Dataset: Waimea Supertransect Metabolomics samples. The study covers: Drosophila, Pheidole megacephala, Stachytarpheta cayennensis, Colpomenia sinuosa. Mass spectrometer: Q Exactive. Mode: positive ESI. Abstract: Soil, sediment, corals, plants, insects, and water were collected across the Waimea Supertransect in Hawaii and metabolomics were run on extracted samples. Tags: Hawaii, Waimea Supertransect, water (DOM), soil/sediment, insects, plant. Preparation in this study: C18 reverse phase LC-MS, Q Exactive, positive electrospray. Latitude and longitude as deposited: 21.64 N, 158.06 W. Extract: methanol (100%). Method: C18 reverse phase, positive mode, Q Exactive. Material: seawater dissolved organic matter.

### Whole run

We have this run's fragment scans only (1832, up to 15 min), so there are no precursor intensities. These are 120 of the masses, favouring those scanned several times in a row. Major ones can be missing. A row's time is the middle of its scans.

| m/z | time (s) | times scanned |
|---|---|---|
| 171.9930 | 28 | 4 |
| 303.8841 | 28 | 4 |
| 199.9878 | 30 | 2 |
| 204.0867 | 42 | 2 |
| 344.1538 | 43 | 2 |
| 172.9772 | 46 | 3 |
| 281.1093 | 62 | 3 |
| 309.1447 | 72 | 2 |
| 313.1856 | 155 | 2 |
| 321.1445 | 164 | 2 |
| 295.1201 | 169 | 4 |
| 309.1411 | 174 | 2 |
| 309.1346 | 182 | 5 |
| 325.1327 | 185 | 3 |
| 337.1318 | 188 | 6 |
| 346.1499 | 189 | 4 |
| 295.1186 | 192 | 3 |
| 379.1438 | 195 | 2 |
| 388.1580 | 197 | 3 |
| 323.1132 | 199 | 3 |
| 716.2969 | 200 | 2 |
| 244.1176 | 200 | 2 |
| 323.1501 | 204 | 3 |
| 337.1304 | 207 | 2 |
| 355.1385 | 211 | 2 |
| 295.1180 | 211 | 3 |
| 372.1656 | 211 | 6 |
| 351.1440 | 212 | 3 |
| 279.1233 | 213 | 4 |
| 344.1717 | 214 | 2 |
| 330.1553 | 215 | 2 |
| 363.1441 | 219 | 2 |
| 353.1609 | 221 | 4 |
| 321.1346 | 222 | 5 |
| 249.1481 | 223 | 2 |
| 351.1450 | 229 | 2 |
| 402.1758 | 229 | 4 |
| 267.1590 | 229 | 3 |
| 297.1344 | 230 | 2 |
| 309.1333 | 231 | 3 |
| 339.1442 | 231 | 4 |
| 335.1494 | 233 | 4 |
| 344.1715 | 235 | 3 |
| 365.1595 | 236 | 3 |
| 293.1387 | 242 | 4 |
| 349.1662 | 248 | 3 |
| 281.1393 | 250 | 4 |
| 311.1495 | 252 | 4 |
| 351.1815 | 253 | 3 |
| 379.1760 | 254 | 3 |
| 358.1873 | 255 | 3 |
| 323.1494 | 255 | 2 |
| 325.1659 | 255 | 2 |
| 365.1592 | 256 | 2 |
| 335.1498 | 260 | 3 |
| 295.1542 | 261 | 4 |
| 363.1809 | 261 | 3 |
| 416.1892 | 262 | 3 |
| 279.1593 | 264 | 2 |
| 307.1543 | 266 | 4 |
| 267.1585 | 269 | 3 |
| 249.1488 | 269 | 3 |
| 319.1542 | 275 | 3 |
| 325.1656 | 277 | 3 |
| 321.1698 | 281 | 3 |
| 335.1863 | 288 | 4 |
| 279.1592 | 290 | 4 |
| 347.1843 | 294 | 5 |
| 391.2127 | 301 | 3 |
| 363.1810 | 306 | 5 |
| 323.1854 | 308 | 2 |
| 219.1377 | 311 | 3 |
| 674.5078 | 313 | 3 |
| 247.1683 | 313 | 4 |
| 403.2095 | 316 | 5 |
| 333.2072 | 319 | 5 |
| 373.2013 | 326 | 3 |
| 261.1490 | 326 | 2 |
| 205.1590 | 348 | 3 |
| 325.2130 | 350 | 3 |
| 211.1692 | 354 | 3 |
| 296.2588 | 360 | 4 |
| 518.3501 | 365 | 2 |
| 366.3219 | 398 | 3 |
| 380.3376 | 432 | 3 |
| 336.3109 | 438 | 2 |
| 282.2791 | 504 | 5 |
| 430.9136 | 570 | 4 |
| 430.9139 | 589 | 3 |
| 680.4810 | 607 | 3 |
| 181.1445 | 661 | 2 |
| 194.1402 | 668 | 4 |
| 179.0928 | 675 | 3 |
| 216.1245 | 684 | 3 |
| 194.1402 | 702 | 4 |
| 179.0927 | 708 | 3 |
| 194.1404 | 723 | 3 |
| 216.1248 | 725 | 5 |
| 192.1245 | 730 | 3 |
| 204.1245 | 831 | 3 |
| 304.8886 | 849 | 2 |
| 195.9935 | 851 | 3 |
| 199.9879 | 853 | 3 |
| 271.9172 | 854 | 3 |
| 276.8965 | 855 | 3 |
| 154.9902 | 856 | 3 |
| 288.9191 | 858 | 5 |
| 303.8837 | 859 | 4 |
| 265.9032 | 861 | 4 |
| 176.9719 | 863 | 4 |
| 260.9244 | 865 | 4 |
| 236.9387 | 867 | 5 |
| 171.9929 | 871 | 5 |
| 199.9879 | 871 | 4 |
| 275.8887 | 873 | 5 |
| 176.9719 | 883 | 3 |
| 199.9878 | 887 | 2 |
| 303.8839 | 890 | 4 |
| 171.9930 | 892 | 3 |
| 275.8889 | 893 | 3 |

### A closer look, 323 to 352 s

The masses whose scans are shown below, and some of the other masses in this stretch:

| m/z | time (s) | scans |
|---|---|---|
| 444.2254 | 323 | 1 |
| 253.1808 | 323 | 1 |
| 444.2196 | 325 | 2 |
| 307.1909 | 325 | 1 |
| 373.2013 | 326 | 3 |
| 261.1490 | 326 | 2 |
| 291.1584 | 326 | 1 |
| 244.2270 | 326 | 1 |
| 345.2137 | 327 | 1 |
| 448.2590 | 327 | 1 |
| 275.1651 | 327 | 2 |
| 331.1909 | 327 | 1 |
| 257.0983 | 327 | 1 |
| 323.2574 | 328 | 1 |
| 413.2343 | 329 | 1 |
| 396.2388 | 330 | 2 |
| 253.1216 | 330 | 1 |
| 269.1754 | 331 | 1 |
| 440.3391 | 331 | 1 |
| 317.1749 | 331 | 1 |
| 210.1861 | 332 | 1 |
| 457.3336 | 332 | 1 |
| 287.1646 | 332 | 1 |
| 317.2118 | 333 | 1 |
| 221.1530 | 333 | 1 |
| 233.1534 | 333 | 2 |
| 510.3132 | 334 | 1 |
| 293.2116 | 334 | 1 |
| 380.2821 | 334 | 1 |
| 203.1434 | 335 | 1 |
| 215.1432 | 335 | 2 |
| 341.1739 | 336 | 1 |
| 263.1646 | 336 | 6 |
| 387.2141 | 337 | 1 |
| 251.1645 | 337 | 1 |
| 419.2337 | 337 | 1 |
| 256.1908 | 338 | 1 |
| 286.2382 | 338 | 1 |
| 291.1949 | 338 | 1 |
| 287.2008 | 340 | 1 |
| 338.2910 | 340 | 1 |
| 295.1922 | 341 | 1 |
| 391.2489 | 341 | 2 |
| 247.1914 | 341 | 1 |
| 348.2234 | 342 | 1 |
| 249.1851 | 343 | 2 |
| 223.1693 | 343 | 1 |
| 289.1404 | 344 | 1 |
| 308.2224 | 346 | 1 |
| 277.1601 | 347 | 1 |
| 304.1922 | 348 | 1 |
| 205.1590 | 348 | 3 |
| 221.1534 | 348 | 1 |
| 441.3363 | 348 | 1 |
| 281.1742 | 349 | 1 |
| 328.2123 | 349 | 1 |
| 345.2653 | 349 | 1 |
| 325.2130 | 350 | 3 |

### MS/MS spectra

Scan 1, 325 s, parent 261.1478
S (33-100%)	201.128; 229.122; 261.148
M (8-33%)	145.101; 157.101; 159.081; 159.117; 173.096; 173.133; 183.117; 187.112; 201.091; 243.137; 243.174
The ion is C16H21O3+.
Assigned peaks: 145.101 = C11H13+; 157.101 = C12H13+; 159.081 = C11H11O+; 159.117 = C12H15+; 173.096 = C12H13O+ (loss of C4H8O2); 173.133 = C13H17+ (loss of C3H4O3); 183.117 = C14H15+ (loss of C2H6O3); 187.112 = C13H15O+ (loss of C3H6O2); 201.128 = C14H17O+ (loss of C2H4O2); 229.122 = C15H17O2+ (loss of CH4O); 243.137 = C16H19O2+ (loss of H2O); 261.148 = precursor

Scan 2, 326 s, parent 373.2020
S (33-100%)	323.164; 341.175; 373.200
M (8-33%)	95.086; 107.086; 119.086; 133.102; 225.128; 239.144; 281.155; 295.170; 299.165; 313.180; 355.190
The ion is C22H29O5+.
Assigned peaks: 95.086 = C7H11+; 107.086 = C8H11+; 119.086 = C9H11+; 133.102 = C10H13+; 225.128 = C16H17O+; 239.144 = C17H19O+; 281.155 = C19H21O2+ (loss of C3H8O3); 295.170 = C20H23O2+ (loss of C2H6O3); 299.165 = C19H23O3+ (loss of C3H6O2); 313.180 = C20H25O3+ (loss of C2H4O2); 323.164 = C21H23O3+; 341.175 = C21H25O4+ (loss of CH4O); 355.190 = C22H27O4+ (loss of H2O); 373.200 = precursor

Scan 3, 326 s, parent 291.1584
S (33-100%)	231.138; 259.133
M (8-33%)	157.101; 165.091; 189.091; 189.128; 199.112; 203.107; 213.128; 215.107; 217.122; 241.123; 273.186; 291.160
The ion is C17H23O4+.
Assigned peaks: 157.101 = C12H13+; 165.091 = C10H13O2+; 189.091 = C12H13O2+; 189.128 = C13H17O+; 199.112 = C14H15O+ (loss of C3H8O3); 203.107 = C13H15O2+ (loss of C4H8O2); 213.128 = C15H17O+ (loss of C2H6O3); 215.107 = C14H15O2+ (loss of C3H8O2); 217.122 = C14H17O2+ (loss of C3H6O2); 231.138 = C15H19O2+ (loss of C2H4O2); 241.123 = C16H17O2+; 259.133 = C16H19O3+ (loss of CH4O); 291.160 = precursor

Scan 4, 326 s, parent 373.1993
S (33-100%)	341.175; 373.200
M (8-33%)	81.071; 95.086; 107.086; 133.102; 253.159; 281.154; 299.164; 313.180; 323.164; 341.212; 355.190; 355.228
The ion is C22H29O5+.
Assigned peaks: 81.071 = C6H9+; 95.086 = C7H11+; 107.086 = C8H11+; 133.102 = C10H13+; 253.159 = C18H21O+; 281.154 = C19H21O2+ (loss of C3H8O3); 299.164 = C19H23O3+ (loss of C3H6O2); 313.180 = C20H25O3+ (loss of C2H4O2); 323.164 = C21H23O3+; 341.175 = C21H25O4+ (loss of CH4O); 355.190 = C22H27O4+ (loss of H2O); 373.200 = precursor

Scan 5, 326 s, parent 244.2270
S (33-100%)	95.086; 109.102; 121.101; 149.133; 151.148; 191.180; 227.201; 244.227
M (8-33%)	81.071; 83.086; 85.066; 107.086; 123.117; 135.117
The ion is C14H30NO2+.
Assigned peaks: 81.071 = C6H9+; 83.086 = C6H11+; 85.066 = C5H9O+; 95.086 = C7H11+; 107.086 = C8H11+; 109.102 = C8H13+; 121.101 = C9H13+; 123.117 = C9H15+; 149.133 = C11H17+; 151.148 = C11H19+; 191.180 = C14H23+ (loss of 2 H2O + NH3); 227.201 = C14H27O2+ (loss of NH3); 244.227 = precursor

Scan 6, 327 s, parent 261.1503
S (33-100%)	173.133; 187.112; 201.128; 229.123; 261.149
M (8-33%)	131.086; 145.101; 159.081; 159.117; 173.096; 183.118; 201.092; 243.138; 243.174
The ion is C16H21O3+.
Assigned peaks: 131.086 = C10H11+; 145.101 = C11H13+; 159.081 = C11H11O+; 159.117 = C12H15+; 173.096 = C12H13O+ (loss of C4H8O2); 173.133 = C13H17+ (loss of C3H4O3); 183.118 = C14H15+ (loss of C2H6O3); 187.112 = C13H15O+ (loss of C3H6O2); 201.092 = C13H13O2+ (loss of C3H8O); 201.128 = C14H17O+ (loss of C2H4O2); 229.123 = C15H17O2+ (loss of CH4O); 243.138 = C16H19O2+ (loss of H2O); 261.149 = precursor

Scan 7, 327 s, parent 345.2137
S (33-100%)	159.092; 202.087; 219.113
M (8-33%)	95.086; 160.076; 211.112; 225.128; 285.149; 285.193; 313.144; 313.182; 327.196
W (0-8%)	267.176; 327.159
Tentative composition C15H29N4O5+. This spectrum alone may not be enough to confirm it.
Assigned peaks: 95.086 = C7H11+; 159.092 = C10H11N2+; 160.076 = C10H10NO+; 202.087 = C12H12NO2+; 211.112 = C13H13N3+•; 219.113 = C12H15N2O2+; 285.193 = C13H25N4O3+ (loss of C2H4O2)

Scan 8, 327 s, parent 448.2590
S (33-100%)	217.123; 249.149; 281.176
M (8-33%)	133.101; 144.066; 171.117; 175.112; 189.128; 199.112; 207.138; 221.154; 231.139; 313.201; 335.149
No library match. No formula scored well. Small ions: 171.117 C13H15+, 144.066 C6H10NO3+, 133.101 C10H13+.

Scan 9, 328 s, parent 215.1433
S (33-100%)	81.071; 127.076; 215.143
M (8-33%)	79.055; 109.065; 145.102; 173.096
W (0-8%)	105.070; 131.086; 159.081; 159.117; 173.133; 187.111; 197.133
The ion is C15H19O+.
Assigned peaks: 79.055 = C6H7+; 81.071 = C6H9+; 105.070 = C8H9+; 109.065 = C7H9O+; 131.086 = C10H11+ (loss of C5H8O); 145.102 = C11H13+ (loss of C4H6O); 159.081 = C11H11O+ (loss of C4H8); 159.117 = C12H15+ (loss of C3H4O); 173.096 = C12H13O+ (loss of C3H6); 173.133 = C13H17+ (loss of C2H2O); 187.111 = C13H15O+ (loss of C2H4); 197.133 = C15H17+ (loss of H2O); 215.143 = precursor

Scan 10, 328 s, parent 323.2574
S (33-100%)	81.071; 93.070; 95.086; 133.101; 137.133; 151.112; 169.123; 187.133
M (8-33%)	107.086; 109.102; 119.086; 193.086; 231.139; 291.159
Ion C20H35O3+, likely [M+H]+ of C20H34O3; structure open. Likely class: Prenol lipids.
Assigned peaks: 81.071 = C6H9+; 93.070 = C7H9+; 95.086 = C7H11+; 107.086 = C8H11+; 109.102 = C8H13+; 119.086 = C9H11+; 133.101 = C10H13+; 137.133 = C10H17+; 151.112 = C10H15O+; 169.123 = C10H17O2+; 187.133 = C10H19O3+

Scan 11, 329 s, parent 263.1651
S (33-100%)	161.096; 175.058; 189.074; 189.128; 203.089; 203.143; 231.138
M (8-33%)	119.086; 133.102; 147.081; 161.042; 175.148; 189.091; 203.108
The ion is C16H23O3+.
Assigned peaks: 119.086 = C9H11+; 133.102 = C10H13+; 147.081 = C10H11O+; 161.096 = C11H13O+; 175.148 = C13H19+ (loss of C3H4O3); 189.091 = C12H13O2+ (loss of C4H10O); 189.128 = C13H17O+ (loss of C3H6O2); 203.108 = C13H15O2+ (loss of C3H8O); 203.143 = C14H19O+ (loss of C2H4O2); 231.138 = C15H19O2+ (loss of CH4O)

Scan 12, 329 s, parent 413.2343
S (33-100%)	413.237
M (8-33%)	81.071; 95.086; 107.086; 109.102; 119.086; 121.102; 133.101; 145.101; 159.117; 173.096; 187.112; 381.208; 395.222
The ion is C25H33O5+.
Assigned peaks: 81.071 = C6H9+; 95.086 = C7H11+; 107.086 = C8H11+; 109.102 = C8H13+; 119.086 = C9H11+; 121.102 = C9H13+; 133.101 = C10H13+; 145.101 = C11H13+; 159.117 = C12H15+; 173.096 = C12H13O+; 187.112 = C13H15O+; 381.208 = C24H29O4+ (loss of CH4O); 395.222 = C25H31O4+ (loss of H2O); 413.237 = precursor

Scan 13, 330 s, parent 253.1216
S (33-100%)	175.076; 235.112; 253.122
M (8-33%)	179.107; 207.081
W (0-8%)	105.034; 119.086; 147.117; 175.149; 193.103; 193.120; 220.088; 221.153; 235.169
Ion C17H17O2+, likely [M+H]+ of C17H16O2; structure open.
Assigned peaks: 105.034 = C7H5O+; 119.086 = C9H11+; 175.076 = C11H11O2+ (loss of C6H6); 207.081 = C15H11O+ (loss of C2H6O); 235.112 = C17H15O+ (loss of H2O); 253.122 = precursor

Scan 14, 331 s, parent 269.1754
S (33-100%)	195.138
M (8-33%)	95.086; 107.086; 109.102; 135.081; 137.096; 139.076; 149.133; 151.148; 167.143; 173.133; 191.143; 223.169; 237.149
Ion C15H25O4+, likely [M+H]+ of C15H24O4; structure open.
Assigned peaks: 95.086 = C7H11+; 107.086 = C8H11+; 109.102 = C8H13+; 135.081 = C9H11O+; 137.096 = C9H13O+; 139.076 = C8H11O2+; 149.133 = C11H17+; 151.148 = C11H19+; 167.143 = C11H19O+; 173.133 = C13H17+; 191.143 = C13H19O+ (loss of C2H6O3); 195.138 = C12H19O2+ (loss of C3H6O2); 223.169 = C14H23O2+ (loss of CH2O2); 237.149 = C14H21O3+ (loss of CH4O)

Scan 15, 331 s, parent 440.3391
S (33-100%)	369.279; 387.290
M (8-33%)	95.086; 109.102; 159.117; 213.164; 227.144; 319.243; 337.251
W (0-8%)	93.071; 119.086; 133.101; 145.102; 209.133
[M+NH4]+ of C25H42O5: Cholic Acid, Methyl Ester, COC(=O)CCC(C)C1CCC2C3C(O)CC4CC(O)CCC4(C)C3CC(O)C12C, or an isomer much like it. Likely class: Steroids and steroid derivatives.
Assigned peaks: 93.071 = C7H9+; 95.086 = C7H11+; 109.102 = C8H13+; 119.086 = C9H11+; 133.101 = C10H13+; 145.102 = C11H13+; 159.117 = C12H15+; 209.133 = C16H17+; 213.164 = C16H21+; 227.144 = C16H19O+; 369.279 = C25H37O2+; 387.290 = C25H39O3+ (loss of 2 H2O + NH3)
Possible structures for C25H42O5 [M+NH4]+ (probability): Cholic Acid, Methyl Ester, COC(=O)CCC(C)C1CCC2C3C(O)CC4CC(O)CCC4(C)C3CC(O)C12C: 27%; CC(CC(C)C1CCC2C3C(O)CC4CC(O)CCC4(C)C3CC(O)C12C)C(=O)O: 6%; COC(=O)CCC(C)C1CC(O)C2C3C(O)CC4CC(O)CCC4(C)C3CCC12C: 3%; something else: 64%

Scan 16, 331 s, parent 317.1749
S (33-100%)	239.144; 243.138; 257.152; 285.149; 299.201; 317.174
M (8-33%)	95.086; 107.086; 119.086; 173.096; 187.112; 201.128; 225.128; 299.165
The ion is C19H25O4+.
Assigned peaks: 95.086 = C7H11+; 107.086 = C8H11+; 119.086 = C9H11+; 173.096 = C12H13O+; 187.112 = C13H15O+; 201.128 = C14H17O+; 225.128 = C16H17O+ (loss of C3H8O3); 239.144 = C17H19O+ (loss of C2H6O3); 243.138 = C16H19O2+ (loss of C3H6O2); 285.149 = C18H21O3+ (loss of CH4O); 299.165 = C19H23O3+ (loss of H2O); 317.174 = precursor

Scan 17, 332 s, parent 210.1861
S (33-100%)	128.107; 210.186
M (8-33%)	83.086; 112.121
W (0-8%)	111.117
Ion C13H24NO+, likely [M+H]+ of C13H23NO; structure open.
Assigned peaks: 83.086 = C6H11+; 111.117 = C8H15+ (loss of C5H9NO); 128.107 = C7H14NO+ (loss of C6H10); 210.186 = precursor
Possible structures for C13H23NO [M+H]+ (probability): N,N-dicyclohexylformamide, O=CN(C1CCCCC1)C1CCCCC1: 5%; N-cyclohexylcyclohexanecarboxamide, O=C(NC1CCCCC1)C1CCCCC1: 5%; something else: 90%

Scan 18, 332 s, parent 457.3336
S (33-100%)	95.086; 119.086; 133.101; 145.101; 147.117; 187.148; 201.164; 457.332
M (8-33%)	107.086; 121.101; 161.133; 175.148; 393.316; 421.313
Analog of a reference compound (C=C(C)C1CCC2(C(=O)O)CCC3(C)C(CCC4C5(C)CCC(=O)C(C)(C)C5C(O)CC43C)C12); mass difference -14.0157, -CH2. Likely C29H44O4, observed as [M+H]+. Most simply one CH2 fewer (demethylated form or lower homolog), position undetermined. The link is tentative.
Assigned peaks: 95.086 = C7H11+; 107.086 = C8H11+; 119.086 = C9H11+; 121.101 = C9H13+; 133.101 = C10H13+; 145.101 = C11H13+; 147.117 = C11H15+; 161.133 = C12H17+; 175.148 = C13H19+; 187.148 = C14H19+; 201.164 = C15H21+; 393.316 = C28H41O+ (loss of CH2O2 + H2O); 421.313 = C29H41O2+ (loss of 2 H2O); 457.332 = precursor

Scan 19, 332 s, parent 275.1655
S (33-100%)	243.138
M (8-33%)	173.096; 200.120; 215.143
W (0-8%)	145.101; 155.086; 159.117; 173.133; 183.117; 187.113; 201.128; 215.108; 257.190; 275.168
The ion is C17H23O3+.
Assigned peaks: 145.101 = C11H13+; 155.086 = C12H11+; 159.117 = C12H15+; 173.096 = C12H13O+; 173.133 = C13H17+; 183.117 = C14H15+ (loss of C3H8O3); 187.113 = C13H15O+ (loss of C4H8O2); 201.128 = C14H17O+ (loss of C3H6O2); 215.108 = C14H15O2+ (loss of C3H8O); 215.143 = C15H19O+ (loss of C2H4O2); 243.138 = C16H19O2+ (loss of CH4O); 275.168 = precursor

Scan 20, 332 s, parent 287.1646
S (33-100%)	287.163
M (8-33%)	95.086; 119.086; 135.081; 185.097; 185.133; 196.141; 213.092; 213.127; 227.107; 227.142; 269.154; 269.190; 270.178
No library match. No formula scored well. Losses from the precursor: H2O to 269.154. Small ions: 119.086 C9H11+, 95.086 C7H11+.

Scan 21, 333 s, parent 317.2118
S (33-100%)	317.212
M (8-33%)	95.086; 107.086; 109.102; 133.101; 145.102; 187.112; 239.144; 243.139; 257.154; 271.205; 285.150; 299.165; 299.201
The ion is C20H29O3+.
Assigned peaks: 95.086 = C7H11+; 107.086 = C8H11+; 109.102 = C8H13+; 133.101 = C10H13+; 145.102 = C11H13+; 187.112 = C13H15O+; 239.144 = C17H19O+; 243.139 = C16H19O2+ (loss of C4H10O); 257.154 = C17H21O2+ (loss of C3H8O); 271.205 = C19H27O+ (loss of CH2O2); 299.201 = C20H27O2+ (loss of H2O); 317.212 = precursor

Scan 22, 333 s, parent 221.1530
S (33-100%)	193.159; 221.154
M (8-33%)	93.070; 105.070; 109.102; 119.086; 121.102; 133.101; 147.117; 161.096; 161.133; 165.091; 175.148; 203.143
The ion is C14H21O2+.
Assigned peaks: 93.070 = C7H9+; 105.070 = C8H9+; 109.102 = C8H13+; 119.086 = C9H11+; 121.102 = C9H13+; 133.101 = C10H13+ (loss of C4H8O2); 147.117 = C11H15+ (loss of C3H6O2); 161.096 = C11H13O+ (loss of C3H8O); 161.133 = C12H17+ (loss of C2H4O2); 165.091 = C10H13O2+ (loss of C4H8); 175.148 = C13H19+ (loss of CH2O2); 193.159 = C13H21O+ (loss of CO); 203.143 = C14H19O+ (loss of H2O); 221.154 = precursor

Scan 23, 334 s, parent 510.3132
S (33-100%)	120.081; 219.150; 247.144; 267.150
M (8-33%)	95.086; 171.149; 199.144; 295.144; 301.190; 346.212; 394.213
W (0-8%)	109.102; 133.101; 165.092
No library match. No formula scored well. Small ions: 133.101 C10H13+, 120.081 C8H10N+, 109.102 C8H13+, 95.086 C7H11+. Commonly read as 120.081 (phenylalanine immonium), though other structures fit.

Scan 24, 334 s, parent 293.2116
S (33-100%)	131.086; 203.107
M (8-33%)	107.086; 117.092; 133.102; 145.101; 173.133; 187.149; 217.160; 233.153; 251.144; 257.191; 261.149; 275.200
Ion C18H29O3+, likely [M+H]+ of C18H28O3; structure open.
Assigned peaks: 107.086 = C8H11+; 117.092 = C6H13O2+; 131.086 = C10H11+; 133.102 = C10H13+; 145.101 = C11H13+; 173.133 = C13H17+; 187.149 = C14H19+; 217.160 = C15H21O+ (loss of C3H8O2); 257.191 = C18H25O+ (loss of 2 H2O); 275.200 = C18H27O2+ (loss of H2O)

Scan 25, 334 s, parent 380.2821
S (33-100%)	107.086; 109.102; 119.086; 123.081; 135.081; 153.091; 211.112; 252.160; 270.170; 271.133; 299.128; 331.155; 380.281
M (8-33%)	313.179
Ion C22H38NO4+, likely [M+H]+ of C22H37NO4; structure open.
Assigned peaks: 107.086 = C8H11+; 109.102 = C8H13+; 119.086 = C9H11+; 123.081 = C8H11O+; 135.081 = C9H11O+; 153.091 = C9H13O2+; 252.160 = C14H22NO3+; 270.170 = C14H24NO4+; 380.281 = precursor

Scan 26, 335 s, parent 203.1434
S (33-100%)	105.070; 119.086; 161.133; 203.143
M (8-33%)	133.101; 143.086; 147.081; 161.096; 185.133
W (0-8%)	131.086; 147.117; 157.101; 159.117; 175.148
The ion is C14H19O+.
Assigned peaks: 105.070 = C8H9+ (loss of C6H10O); 119.086 = C9H11+ (loss of C5H8O); 131.086 = C10H11+ (loss of C4H8O); 133.101 = C10H13+ (loss of C4H6O); 143.086 = C11H11+ (loss of C3H8O); 147.081 = C10H11O+ (loss of C4H8); 147.117 = C11H15+ (loss of C3H4O); 157.101 = C12H13+ (loss of C2H6O); 159.117 = C12H15+ (loss of C2H4O); 161.096 = C11H13O+ (loss of C3H6); 161.133 = C12H17+ (loss of C2H2O); 175.148 = C13H19+ (loss of CO); 185.133 = C14H17+ (loss of H2O); 203.143 = precursor

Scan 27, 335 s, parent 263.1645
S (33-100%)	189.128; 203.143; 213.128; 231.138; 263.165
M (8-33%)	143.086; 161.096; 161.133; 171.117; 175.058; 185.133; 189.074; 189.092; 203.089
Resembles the [M+H]+ spectrum of Damsin (C=C1C(=O)OC2C1CCC(C)C1CCC(=O)C12C, m/z 249.1485); the precursor differs by +CH2. So [M+H]+ of C16H22O3. Treat the relationship as a lead only.
Assigned peaks: 143.086 = C11H11+; 161.096 = C11H13O+; 161.133 = C12H17+; 171.117 = C13H15+ (loss of C3H8O3); 185.133 = C14H17+ (loss of C2H6O3); 189.092 = C12H13O2+ (loss of C4H10O); 189.128 = C13H17O+ (loss of C3H6O2); 203.143 = C14H19O+ (loss of C2H4O2); 213.128 = C15H17O+; 231.138 = C15H19O2+ (loss of CH4O); 263.165 = precursor

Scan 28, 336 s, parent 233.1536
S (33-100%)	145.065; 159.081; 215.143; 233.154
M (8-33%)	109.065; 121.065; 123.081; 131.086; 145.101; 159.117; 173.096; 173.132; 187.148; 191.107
The ion is C15H21O2+.
Assigned peaks: 109.065 = C7H9O+; 121.065 = C8H9O+; 123.081 = C8H11O+; 131.086 = C10H11+; 145.065 = C10H9O+ (loss of C5H12O); 145.101 = C11H13+ (loss of C4H8O2); 159.081 = C11H11O+ (loss of C4H10O); 159.117 = C12H15+ (loss of C3H6O2); 173.096 = C12H13O+ (loss of C3H8O); 173.132 = C13H17+ (loss of C2H4O2); 187.148 = C14H19+ (loss of CH2O2); 191.107 = C12H15O2+ (loss of C3H6); 215.143 = C15H19O+ (loss of H2O); 233.154 = precursor

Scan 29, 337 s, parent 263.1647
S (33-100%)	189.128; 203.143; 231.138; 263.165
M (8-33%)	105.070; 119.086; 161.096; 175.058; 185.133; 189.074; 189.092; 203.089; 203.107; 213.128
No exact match. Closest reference: parthenolide, C=C1C(=O)OC2C1CCC(C)=CCCC1(C)OC21 ([M+H]+ 249.1485), shifted by +14.0157 (+CH2). That gives C16H22O3 ([M+H]+). Suggests one more CH2 (methylated form or homolog). The formula is firmer than the structure.
Assigned peaks: 105.070 = C8H9+; 119.086 = C9H11+; 161.096 = C11H13O+; 185.133 = C14H17+ (loss of C2H6O3); 189.092 = C12H13O2+ (loss of C4H10O); 189.128 = C13H17O+ (loss of C3H6O2); 203.107 = C13H15O2+ (loss of C3H8O); 203.143 = C14H19O+ (loss of C2H4O2); 213.128 = C15H17O+; 231.138 = C15H19O2+ (loss of CH4O); 263.165 = precursor

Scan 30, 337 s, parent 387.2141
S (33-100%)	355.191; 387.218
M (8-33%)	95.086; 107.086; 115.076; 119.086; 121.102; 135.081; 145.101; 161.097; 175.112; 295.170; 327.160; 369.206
Tentative composition C21H32NaO5+.
Assigned peaks: 95.086 = C7H11+; 107.086 = C8H11+; 115.076 = C6H11O2+; 119.086 = C9H11+; 121.102 = C9H13+; 135.081 = C9H11O+; 145.101 = C11H13+; 161.097 = C11H13O+; 175.112 = C12H15O+; 295.170 = C20H23O2+; 327.160 = C18H24NaO4+ (loss of C3H8O); 355.191 = C20H28NaO4+ (loss of CH4O); 369.206 = C21H30NaO4+ (loss of H2O); 387.218 = precursor

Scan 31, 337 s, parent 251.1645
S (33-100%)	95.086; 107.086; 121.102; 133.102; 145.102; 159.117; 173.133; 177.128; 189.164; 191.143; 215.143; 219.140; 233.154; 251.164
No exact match. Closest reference: Walleminone, C=C1CC(O)C(O)C(C)C(=O)CC2C1CC2(C)C ([M+H-H2O]+ 235.1693), shifted by +15.9949 (+O). That gives C15H23O3+. Treat the relationship as a lead only.
Assigned peaks: 95.086 = C7H11+; 107.086 = C8H11+; 121.102 = C9H13+; 133.102 = C10H13+; 145.102 = C11H13+; 159.117 = C12H15+ (loss of C3H8O3); 173.133 = C13H17+ (loss of C2H6O3); 177.128 = C12H17O+ (loss of C3H6O2); 189.164 = C14H21+ (loss of CH2O3); 191.143 = C13H19O+ (loss of C2H4O2); 215.143 = C15H19O+ (loss of 2 H2O); 233.154 = C15H21O2+ (loss of H2O); 251.164 = precursor

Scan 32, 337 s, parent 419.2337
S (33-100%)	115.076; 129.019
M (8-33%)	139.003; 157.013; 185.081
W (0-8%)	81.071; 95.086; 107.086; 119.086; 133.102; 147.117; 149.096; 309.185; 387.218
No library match. No formula scored well. Small ions: 133.102 C10H13+, 107.086 C8H11+, 95.086 C7H11+.

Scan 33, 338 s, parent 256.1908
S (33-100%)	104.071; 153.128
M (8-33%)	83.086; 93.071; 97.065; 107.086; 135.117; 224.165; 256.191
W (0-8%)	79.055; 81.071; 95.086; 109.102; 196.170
Ion C14H26NO3+, likely [M+H]+ of C14H25NO3; structure open. Likely class: Carboxylic acids and derivatives.
Assigned peaks: 79.055 = C6H7+; 83.086 = C6H11+; 93.071 = C7H9+; 97.065 = C6H9O+; 104.071 = C4H10NO2+; 107.086 = C8H11+; 135.117 = C10H15+; 153.128 = C10H17O+; 224.165 = C13H22NO2+ (loss of CH4O); 256.191 = precursor
Possible structures for C14H25NO3 [M+H]+ (probability): CCCCCCCC=CC(=O)NC(C)C(=O)OC (in silico): 15%; something else: 85%

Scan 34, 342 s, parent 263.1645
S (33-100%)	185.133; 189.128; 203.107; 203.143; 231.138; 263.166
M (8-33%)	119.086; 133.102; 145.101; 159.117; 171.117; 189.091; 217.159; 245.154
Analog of parthenolide (C=C1C(=O)OC2C1CCC(C)=CCCC1(C)OC21); mass difference +14.0157, +CH2. Formula C16H22O3, [M+H]+. Treat the relationship as a lead only.
Assigned peaks: 119.086 = C9H11+; 133.102 = C10H13+; 145.101 = C11H13+; 159.117 = C12H15+; 171.117 = C13H15+ (loss of C3H8O3); 185.133 = C14H17+ (loss of C2H6O3); 189.091 = C12H13O2+ (loss of C4H10O); 189.128 = C13H17O+ (loss of C3H6O2); 203.107 = C13H15O2+ (loss of C3H8O); 203.143 = C14H19O+ (loss of C2H4O2); 217.159 = C15H21O+ (loss of CH2O2); 231.138 = C15H19O2+ (loss of CH4O); 245.154 = C16H21O2+ (loss of H2O); 263.166 = precursor

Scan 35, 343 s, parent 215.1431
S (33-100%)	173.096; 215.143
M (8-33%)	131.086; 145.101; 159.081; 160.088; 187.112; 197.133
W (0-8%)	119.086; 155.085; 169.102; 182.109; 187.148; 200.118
The ion is C15H19O+.
Assigned peaks: 119.086 = C9H11+ (loss of C6H8O); 131.086 = C10H11+ (loss of C5H8O); 145.101 = C11H13+ (loss of C4H6O); 155.085 = C12H11+ (loss of C3H8O); 159.081 = C11H11O+ (loss of C4H8); 160.088 = C11H12O+•; 169.102 = C13H13+ (loss of C2H6O); 173.096 = C12H13O+ (loss of C3H6); 182.109 = C14H14+•; 187.112 = C13H15O+ (loss of C2H4); 187.148 = C14H19+ (loss of CO); 197.133 = C15H17+ (loss of H2O); 215.143 = precursor

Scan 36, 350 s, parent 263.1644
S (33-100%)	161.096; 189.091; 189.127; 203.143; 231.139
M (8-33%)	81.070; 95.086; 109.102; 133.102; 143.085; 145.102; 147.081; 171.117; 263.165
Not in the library, but it fragments like parthenolide (C=C1C(=O)OC2C1CCC(C)=CCCC1(C)OC21) offset by +14.0157 = +CH2. Likely C16H22O3, observed as [M+H]+. The formula is firmer than the structure.
Assigned peaks: 81.070 = C6H9+; 95.086 = C7H11+; 109.102 = C8H13+; 133.102 = C10H13+; 143.085 = C11H11+; 145.102 = C11H13+; 147.081 = C10H11O+; 161.096 = C11H13O+; 171.117 = C13H15+ (loss of C3H8O3); 189.091 = C12H13O2+ (loss of C4H10O); 189.127 = C13H17O+ (loss of C3H6O2); 203.143 = C14H19O+ (loss of C2H4O2); 231.139 = C15H19O2+ (loss of CH4O); 263.165 = precursor

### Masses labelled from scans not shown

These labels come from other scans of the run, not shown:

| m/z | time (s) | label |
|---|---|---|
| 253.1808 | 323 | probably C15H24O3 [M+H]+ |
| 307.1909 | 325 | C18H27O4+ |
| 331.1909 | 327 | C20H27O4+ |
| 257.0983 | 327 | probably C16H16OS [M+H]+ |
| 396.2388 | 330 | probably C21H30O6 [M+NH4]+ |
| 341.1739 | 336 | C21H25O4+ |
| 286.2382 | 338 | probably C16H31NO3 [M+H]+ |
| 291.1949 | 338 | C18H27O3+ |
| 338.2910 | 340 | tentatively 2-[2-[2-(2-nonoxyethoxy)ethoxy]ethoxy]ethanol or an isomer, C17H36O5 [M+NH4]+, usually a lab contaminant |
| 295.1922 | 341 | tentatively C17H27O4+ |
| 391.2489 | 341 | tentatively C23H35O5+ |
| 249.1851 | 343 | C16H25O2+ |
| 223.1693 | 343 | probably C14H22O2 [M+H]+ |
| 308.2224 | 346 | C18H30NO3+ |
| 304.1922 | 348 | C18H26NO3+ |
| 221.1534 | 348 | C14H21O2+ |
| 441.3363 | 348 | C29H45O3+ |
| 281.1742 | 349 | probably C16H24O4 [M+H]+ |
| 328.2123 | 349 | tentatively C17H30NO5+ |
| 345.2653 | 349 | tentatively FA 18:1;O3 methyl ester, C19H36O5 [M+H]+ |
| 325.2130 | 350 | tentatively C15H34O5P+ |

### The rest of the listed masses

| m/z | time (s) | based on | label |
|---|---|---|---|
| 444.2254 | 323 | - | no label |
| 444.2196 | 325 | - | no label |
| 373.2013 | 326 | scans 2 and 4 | C22H29O5+ |
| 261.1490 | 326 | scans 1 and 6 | C16H21O3+ |
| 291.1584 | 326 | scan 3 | C17H23O4+ |
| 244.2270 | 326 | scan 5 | C14H30NO2+ |
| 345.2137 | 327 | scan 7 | tentatively C15H29N4O5+ |
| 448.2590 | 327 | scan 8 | no label |
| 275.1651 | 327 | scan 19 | C17H23O3+ |
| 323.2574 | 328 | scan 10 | probably C20H34O3 [M+H]+ |
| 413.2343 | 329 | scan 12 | C25H33O5+ |
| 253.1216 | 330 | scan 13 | probably C17H16O2 [M+H]+ |
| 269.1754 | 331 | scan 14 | probably C15H24O4 [M+H]+ |
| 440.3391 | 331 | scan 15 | Cholic Acid, Methyl Ester or an isomer, C25H42O5 [M+NH4]+ |
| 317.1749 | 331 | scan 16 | C19H25O4+ |
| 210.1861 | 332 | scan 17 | probably C13H23NO [M+H]+ |
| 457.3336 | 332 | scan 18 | probably C29H44O4 [M+H]+ |
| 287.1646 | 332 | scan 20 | no label |
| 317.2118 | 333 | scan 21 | C20H29O3+ |
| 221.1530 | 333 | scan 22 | C14H21O2+ |
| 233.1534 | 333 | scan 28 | C15H21O2+ |
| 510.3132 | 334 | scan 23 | no label |
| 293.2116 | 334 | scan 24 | probably C18H28O3 [M+H]+ |
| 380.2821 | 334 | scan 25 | probably C22H37NO4 [M+H]+ |
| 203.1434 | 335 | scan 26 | C14H19O+ |
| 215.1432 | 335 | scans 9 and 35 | C15H19O+ |
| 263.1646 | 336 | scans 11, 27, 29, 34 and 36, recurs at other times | probably C16H22O3 [M+H]+ (perhaps background, or a peak's tail) |
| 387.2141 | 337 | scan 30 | tentatively C21H32NaO5+ |
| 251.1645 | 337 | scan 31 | C15H23O3+ |
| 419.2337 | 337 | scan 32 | no label |
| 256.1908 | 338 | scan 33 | probably C14H25NO3 [M+H]+ |
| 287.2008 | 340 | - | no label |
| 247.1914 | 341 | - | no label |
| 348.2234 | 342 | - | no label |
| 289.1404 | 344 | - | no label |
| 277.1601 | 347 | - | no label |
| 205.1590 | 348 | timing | probably [M+H-H2O]+ of the molecule that gives 223.1693 (C14H22O2) |

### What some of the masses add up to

- At 343 s, 2 masses probably come from one molecule, C14H22O2: 223.1693 [M+H]+ and 205.1590 [M+H-H2O]+.